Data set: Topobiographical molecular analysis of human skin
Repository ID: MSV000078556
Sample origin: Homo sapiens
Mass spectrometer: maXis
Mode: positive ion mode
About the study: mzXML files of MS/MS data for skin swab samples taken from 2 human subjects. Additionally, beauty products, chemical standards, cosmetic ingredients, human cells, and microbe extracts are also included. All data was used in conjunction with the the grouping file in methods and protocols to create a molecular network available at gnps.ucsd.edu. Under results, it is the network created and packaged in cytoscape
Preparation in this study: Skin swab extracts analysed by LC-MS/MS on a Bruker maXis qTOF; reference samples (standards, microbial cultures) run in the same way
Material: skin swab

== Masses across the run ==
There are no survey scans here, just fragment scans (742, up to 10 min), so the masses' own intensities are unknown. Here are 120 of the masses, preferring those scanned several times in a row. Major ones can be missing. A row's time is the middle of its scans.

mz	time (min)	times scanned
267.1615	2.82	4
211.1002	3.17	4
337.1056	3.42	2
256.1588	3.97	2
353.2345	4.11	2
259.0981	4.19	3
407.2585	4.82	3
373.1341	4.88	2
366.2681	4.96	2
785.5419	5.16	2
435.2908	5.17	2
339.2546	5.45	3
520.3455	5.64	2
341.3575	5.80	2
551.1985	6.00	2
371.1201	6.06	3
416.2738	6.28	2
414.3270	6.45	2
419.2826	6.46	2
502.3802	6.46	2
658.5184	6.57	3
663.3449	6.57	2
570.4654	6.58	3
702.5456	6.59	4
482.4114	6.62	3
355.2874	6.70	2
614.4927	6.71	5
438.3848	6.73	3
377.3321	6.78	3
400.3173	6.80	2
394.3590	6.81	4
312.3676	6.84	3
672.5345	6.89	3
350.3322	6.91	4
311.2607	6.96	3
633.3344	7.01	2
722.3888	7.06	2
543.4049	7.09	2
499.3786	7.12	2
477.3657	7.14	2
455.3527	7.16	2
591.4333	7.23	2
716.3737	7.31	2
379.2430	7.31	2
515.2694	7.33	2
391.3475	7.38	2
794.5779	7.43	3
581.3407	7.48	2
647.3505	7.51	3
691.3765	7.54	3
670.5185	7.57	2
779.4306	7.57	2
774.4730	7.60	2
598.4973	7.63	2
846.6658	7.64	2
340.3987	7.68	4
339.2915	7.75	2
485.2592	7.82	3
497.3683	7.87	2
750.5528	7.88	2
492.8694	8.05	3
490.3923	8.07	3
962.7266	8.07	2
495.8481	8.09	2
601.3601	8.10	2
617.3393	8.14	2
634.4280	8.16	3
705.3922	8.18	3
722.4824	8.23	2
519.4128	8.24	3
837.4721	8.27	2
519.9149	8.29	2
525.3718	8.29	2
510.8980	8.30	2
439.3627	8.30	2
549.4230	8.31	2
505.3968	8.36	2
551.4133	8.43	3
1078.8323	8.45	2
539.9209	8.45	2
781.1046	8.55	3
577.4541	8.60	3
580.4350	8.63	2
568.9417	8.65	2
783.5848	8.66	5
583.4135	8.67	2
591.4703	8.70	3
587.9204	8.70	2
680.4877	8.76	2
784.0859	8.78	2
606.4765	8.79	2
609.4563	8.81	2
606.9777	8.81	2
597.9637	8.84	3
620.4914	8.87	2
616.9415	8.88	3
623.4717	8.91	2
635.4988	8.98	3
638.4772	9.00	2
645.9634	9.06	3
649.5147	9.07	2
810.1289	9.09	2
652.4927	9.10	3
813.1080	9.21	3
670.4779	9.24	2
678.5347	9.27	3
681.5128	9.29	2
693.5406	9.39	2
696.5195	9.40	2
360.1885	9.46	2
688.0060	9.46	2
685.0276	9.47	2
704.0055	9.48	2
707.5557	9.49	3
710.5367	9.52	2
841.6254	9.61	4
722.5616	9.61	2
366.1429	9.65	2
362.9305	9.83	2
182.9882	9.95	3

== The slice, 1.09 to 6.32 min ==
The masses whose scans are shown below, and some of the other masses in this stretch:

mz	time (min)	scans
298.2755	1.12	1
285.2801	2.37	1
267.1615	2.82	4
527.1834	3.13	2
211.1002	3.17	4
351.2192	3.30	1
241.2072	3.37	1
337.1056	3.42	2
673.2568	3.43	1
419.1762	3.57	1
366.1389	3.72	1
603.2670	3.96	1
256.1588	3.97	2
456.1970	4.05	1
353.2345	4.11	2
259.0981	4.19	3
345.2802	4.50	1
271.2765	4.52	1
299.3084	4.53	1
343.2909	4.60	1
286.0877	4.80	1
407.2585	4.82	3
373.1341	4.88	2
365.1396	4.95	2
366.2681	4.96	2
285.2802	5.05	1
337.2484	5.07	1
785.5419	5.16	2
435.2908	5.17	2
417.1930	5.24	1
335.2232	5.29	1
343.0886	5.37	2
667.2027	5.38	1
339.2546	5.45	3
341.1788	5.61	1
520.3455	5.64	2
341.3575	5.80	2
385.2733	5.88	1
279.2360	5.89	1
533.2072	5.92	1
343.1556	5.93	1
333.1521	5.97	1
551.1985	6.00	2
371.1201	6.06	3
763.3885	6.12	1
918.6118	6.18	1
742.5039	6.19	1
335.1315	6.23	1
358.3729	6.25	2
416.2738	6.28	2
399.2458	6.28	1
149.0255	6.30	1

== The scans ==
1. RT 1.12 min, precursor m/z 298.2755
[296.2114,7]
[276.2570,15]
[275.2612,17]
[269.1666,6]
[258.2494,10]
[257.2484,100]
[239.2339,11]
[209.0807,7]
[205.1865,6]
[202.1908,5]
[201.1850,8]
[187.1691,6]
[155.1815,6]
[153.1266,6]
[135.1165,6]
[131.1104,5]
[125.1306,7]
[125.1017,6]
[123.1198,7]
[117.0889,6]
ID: Tentative composition C18H36NO2+. A better scan would help confirm this.
Fragment ions: 117.0889 C6H13O2+ (C12H23N lost); 125.1306 C9H17+ (C9H19NO2 lost); 135.1165 C10H15+; 153.1266 C10H17O+ (C8H19NO lost); 187.1691 C11H23O2+ (C7H13N lost); 201.1850 C12H25O2+ (C6H11N lost); 239.2339 C16H31O+ (C2H5NO lost); 257.2484 C16H33O2+ (C2H3N lost)

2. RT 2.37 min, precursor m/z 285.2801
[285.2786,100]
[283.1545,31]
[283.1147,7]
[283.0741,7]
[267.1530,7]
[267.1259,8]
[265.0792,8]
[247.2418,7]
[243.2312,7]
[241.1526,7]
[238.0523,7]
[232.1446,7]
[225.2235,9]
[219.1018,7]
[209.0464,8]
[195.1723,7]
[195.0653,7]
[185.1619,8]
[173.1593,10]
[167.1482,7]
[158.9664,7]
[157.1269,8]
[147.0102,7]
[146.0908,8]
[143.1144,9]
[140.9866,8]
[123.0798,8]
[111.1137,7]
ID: Tentative composition C18H37O2+. A better scan would help confirm this.

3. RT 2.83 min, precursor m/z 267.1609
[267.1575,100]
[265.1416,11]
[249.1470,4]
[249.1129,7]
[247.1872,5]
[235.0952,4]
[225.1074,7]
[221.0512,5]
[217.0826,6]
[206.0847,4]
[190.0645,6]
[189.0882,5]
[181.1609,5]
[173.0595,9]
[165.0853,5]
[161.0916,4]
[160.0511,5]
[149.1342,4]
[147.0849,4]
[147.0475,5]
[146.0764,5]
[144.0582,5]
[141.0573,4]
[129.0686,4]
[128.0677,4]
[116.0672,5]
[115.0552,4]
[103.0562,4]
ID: Tentative composition C15H23O4+. A better scan would help confirm this.

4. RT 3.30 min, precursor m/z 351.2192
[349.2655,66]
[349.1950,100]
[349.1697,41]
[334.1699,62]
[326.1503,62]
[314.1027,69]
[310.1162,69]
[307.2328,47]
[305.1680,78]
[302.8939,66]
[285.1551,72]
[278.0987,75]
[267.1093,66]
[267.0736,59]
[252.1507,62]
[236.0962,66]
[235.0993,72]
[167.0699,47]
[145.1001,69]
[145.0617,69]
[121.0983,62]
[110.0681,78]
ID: Tentative composition C20H31O5+. A better scan would help confirm this.

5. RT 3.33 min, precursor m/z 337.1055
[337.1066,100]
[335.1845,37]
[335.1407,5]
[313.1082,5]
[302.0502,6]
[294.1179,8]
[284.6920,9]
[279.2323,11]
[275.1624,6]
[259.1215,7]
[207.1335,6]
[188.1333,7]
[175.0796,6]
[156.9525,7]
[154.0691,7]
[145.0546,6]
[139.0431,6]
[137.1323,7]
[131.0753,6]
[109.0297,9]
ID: The ion is C18H18NaO5+. This ion alone may not settle the call.

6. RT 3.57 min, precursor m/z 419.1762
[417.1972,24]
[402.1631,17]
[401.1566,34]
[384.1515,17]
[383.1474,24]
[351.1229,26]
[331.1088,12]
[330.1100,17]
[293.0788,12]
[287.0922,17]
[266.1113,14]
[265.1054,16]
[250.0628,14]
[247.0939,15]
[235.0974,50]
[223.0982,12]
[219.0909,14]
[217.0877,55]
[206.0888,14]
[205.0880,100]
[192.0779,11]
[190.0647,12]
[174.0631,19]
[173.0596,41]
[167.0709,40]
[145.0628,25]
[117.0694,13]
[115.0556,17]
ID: Likely metal adduct ion.

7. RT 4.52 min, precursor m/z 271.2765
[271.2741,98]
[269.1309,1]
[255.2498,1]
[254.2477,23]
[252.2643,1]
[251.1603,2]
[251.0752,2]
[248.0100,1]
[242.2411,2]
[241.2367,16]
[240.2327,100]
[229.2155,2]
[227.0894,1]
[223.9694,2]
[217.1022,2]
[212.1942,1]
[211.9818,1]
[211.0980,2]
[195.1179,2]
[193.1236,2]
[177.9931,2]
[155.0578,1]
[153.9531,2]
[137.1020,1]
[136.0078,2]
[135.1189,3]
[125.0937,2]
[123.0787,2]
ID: Likely formula C16H34N2O ([M+H]+, ion C16H35N2O+).
Fragment ions: 240.2327 C15H30NO+ (CH5N lost); 254.2477 C16H32NO+ (NH3 lost); 271.2741 C16H35N2O+ precursor

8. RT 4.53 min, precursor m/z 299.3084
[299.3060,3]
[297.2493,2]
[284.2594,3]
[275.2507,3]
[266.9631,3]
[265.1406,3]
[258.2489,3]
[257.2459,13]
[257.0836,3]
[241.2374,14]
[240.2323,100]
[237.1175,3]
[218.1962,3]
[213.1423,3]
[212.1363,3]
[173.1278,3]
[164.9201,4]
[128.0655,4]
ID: Tentative composition C18H39N2O+. A better scan would help confirm this.
Fragment ions: 240.2323 C15H30NO+ (C3H9N lost); 299.3060 C18H39N2O+ precursor

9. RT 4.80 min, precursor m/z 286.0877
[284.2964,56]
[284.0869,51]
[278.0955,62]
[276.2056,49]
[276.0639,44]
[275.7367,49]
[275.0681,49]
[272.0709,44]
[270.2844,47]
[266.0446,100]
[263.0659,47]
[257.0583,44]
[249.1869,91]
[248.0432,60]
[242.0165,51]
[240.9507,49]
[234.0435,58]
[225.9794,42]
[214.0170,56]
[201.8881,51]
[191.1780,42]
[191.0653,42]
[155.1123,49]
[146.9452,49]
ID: Tentative composition C16H13FNO3+. A better scan would help confirm this. Some main peaks are unassigned, so the spectrum may be mixed.

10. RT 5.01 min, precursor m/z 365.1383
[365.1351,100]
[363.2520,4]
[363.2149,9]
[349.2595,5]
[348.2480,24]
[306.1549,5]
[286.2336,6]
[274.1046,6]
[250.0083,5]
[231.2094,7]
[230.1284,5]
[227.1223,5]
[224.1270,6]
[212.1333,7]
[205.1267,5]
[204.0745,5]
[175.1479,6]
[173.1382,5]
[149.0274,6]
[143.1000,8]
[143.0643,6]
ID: Tentative composition C20H22NaO5+. This ion alone may not settle the call.

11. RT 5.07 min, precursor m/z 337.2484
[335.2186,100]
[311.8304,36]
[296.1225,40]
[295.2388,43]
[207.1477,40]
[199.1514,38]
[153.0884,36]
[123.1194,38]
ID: Tentative composition C19H33N2O3+.

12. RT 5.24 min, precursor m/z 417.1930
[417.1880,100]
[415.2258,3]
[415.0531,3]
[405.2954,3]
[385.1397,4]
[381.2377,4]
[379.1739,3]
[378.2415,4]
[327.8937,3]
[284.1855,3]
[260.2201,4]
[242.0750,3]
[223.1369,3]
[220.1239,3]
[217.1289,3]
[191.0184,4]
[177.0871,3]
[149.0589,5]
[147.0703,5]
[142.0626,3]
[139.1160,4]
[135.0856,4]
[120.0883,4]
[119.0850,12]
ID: Tentative composition C23H29O7+. A better scan would help confirm this.

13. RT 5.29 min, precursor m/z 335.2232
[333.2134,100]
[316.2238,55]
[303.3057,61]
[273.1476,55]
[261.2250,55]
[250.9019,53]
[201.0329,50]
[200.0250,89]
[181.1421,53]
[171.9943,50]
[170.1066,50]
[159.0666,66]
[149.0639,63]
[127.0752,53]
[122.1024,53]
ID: Tentative composition C20H31O4+. A better scan would help confirm this.

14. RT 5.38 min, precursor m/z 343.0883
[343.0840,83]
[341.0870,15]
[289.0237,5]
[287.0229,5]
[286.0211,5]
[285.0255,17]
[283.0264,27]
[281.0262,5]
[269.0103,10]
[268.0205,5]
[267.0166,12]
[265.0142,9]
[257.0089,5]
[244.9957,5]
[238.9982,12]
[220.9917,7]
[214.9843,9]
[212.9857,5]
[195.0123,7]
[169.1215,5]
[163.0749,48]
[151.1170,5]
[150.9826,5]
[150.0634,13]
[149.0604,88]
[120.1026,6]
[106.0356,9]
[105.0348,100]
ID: Likely calcium adduct ion: CaC14H23O5S+.

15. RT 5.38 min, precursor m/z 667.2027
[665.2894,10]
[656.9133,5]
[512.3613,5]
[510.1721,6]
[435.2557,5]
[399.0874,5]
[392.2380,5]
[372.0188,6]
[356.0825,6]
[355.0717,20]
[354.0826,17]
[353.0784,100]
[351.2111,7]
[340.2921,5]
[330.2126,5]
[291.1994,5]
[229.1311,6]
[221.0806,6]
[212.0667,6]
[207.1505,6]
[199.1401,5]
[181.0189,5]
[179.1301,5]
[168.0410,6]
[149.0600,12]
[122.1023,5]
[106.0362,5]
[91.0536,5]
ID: Tentative composition C32H36NaO14+. A better scan would help confirm this.
Fragment ions: 91.0536 C7H7+; 149.0600 C9H9O2+; 221.0806 C12H13O4+

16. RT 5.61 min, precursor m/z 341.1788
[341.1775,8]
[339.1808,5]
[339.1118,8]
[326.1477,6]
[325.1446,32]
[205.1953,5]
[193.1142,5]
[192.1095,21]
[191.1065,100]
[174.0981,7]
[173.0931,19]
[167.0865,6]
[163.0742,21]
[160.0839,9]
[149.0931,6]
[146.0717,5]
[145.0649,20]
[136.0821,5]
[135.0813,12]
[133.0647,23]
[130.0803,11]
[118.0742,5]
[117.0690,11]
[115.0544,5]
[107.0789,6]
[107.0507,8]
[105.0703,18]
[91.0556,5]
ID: Tentatively Bisphenol A diglycidyl ether, CC(C)(c1ccc(OCC2CO2)cc1)c1ccc(OCC2CO2)cc1 or a related isomer (C21H24O4, [M+H]+).
Chance of each structure for C21H24O4 [M+H]+: Bisphenol A diglycidyl ether, CC(C)(c1ccc(OCC2CO2)cc1)c1ccc(OCC2CO2)cc1 (0.26); other (0.74)
Fragment ions: 91.0556 C7H7+; 105.0703 C8H9+; 115.0544 C9H7+; 117.0690 C9H9+; 133.0647 C9H9O+; 135.0813 C9H11O+; 145.0649 C10H9O+ (C11H16O3 lost); 163.0742 C10H11O2+ (C11H14O2 lost); 167.0865 C13H11+ (C8H14O4 lost); 173.0931 C12H13O+ (C9H12O3 lost); 191.1065 C12H15O2+ (C9H10O2 lost); 325.1446 C20H21O4+ (CH4 lost)

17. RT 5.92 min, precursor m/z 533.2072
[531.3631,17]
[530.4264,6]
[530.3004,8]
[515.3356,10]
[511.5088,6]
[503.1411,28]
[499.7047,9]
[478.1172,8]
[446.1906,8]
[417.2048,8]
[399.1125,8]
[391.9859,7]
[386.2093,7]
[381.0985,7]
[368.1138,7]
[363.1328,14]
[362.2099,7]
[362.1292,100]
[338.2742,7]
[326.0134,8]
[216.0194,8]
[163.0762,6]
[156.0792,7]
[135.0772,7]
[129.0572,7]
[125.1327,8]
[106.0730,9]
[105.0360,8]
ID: Likely C#CCN(Cc1cc2c(=O)[nH]c(C)nc2cc1C)c1ccc(C(=O)NC(CCc2nn[nH]n2)C(=O)O)c(F)c1 (C26H25FN8O4, [M+H]+).
Chance of each structure for C26H25FN8O4 [M+H]+: C#CCN(Cc1cc2c(=O)[nH]c(C)nc2cc1C)c1ccc(C(=O)NC(CCc2nn[nH]n2)C(=O)O)c(F)c1 (0.83); other (0.17)
Fragment ions: 125.1327 C9H17+; 129.0572 C4H6FN4+; 362.2099 C20H24N7+ (C6H2FNO4 lost); 386.2093 C22H24N7+ (C4H2FNO4 lost)

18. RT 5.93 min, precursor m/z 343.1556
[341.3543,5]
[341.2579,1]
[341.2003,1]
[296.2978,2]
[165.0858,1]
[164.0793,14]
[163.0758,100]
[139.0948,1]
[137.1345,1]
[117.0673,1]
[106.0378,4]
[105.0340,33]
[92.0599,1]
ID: [M+H]+ of C20H22O5; probably Di(propylene glycol) dibenzoate, CC(COCC(C)OC(=O)c1ccccc1)OC(=O)c1ccccc1 or a near isomer.
Chance of each structure for C20H22O5 [M+H]+: Di(propylene glycol) dibenzoate, CC(COCC(C)OC(=O)c1ccccc1)OC(=O)c1ccccc1 (0.31); 2-(2-benzoyloxypropoxy)propyl benzoate, CC(COC(=O)c1ccccc1)OCC(C)OC(=O)c1ccccc1 (0.11); 3-(3-benzoyloxypropoxy)propyl benzoate, O=C(OCCCOCCCOC(=O)c1ccccc1)c1ccccc1 (0.10); 2-(1-benzoyloxypropan-2-yloxy)propyl benzoate, CC(COC(=O)c1ccccc1)OC(C)COC(=O)c1ccccc1 (0.09); other (0.39)
Fragment ions: 105.0340 C7H5O+; 163.0758 C10H11O2+ (C10H12O3 lost)

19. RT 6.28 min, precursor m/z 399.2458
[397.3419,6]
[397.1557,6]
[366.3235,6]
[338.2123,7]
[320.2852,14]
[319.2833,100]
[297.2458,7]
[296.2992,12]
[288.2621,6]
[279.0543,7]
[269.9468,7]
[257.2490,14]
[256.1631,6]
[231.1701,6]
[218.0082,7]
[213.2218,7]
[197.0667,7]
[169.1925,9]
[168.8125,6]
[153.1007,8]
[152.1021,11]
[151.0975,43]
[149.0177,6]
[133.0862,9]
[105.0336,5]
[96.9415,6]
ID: Tentative composition C18H40O7P+. A better scan would help confirm this.
Chance of each structure for C18H39O7P [M+H]+: Tri(butoxyethyl)phosphate, CCCCOCCOP(=O)(OCCOCCCC)OCCOCCCC (0.19); tris[1-(2-methylpropoxy)ethyl] phosphate, CC(C)COC(C)OP(=O)(OC(C)OCC(C)C)OC(C)OCC(C)C (0.03); tris(1-propoxypropyl) phosphate, CCCOC(CC)OP(=O)(OC(CC)OCCC)OC(CC)OCCC (0.03); other (0.75)
Fragment ions: 105.0336 C7H5O+; 133.0862 C6H13O3+; 151.0975 C6H15O4+; 169.1925 C12H25+; 213.2218 C14H29O+ (C4H11O6P lost); 257.2490 C16H33O2+ (C2H7O5P lost); 319.2833 C18H39O4+ (HPO3 lost)

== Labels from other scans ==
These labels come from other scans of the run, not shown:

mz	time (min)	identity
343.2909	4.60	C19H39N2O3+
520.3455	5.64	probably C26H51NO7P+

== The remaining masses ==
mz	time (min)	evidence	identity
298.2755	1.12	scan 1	tentatively C18H36NO2+
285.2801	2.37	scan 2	tentatively C18H37O2+
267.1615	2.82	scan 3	tentatively C15H23O4+
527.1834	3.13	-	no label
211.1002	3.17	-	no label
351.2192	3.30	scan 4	tentatively C20H31O5+
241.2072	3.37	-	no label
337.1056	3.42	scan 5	probably C18H18NaO5+
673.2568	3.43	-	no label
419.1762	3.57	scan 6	probably a metal adduct ion
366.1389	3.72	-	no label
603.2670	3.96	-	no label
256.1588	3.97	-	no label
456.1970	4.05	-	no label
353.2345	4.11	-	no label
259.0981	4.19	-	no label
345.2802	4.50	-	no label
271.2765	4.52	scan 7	probably C16H34N2O [M+H]+
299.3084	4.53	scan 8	tentatively C18H39N2O+
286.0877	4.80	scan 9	tentatively C16H13FNO3+ (the spectrum may be mixed)
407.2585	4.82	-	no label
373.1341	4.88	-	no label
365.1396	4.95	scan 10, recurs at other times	tentatively C20H22NaO5+ (perhaps background, or a peak's tail)
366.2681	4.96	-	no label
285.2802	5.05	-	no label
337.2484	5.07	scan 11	tentatively C19H33N2O3+
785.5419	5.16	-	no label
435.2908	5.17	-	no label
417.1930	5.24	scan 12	tentatively C23H29O7+
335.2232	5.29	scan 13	tentatively C20H31O4+
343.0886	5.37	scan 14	probably a calcium adduct ion
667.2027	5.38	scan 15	tentatively C32H36NaO14+
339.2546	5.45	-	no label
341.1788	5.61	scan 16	tentatively Bisphenol A diglycidyl ether or an isomer, C21H24O4 [M+H]+, usually a lab contaminant
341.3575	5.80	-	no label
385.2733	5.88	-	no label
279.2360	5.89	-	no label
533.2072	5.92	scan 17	likely C#CCN(Cc1cc2c(=O)[nH]c(C)nc2cc1C)c1ccc(C(=O)NC(CCc2nn[nH]n2)C(=O)O)c(F)c1, C26H25FN8O4 [M+H]+
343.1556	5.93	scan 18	likely Di(propylene glycol) dibenzoate or an isomer, C20H22O5 [M+H]+, usually a lab contaminant
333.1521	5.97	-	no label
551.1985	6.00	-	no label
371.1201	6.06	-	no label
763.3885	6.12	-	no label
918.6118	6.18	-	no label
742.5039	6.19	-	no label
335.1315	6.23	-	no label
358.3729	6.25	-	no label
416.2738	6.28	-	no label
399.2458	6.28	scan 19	tentatively C18H40O7P+
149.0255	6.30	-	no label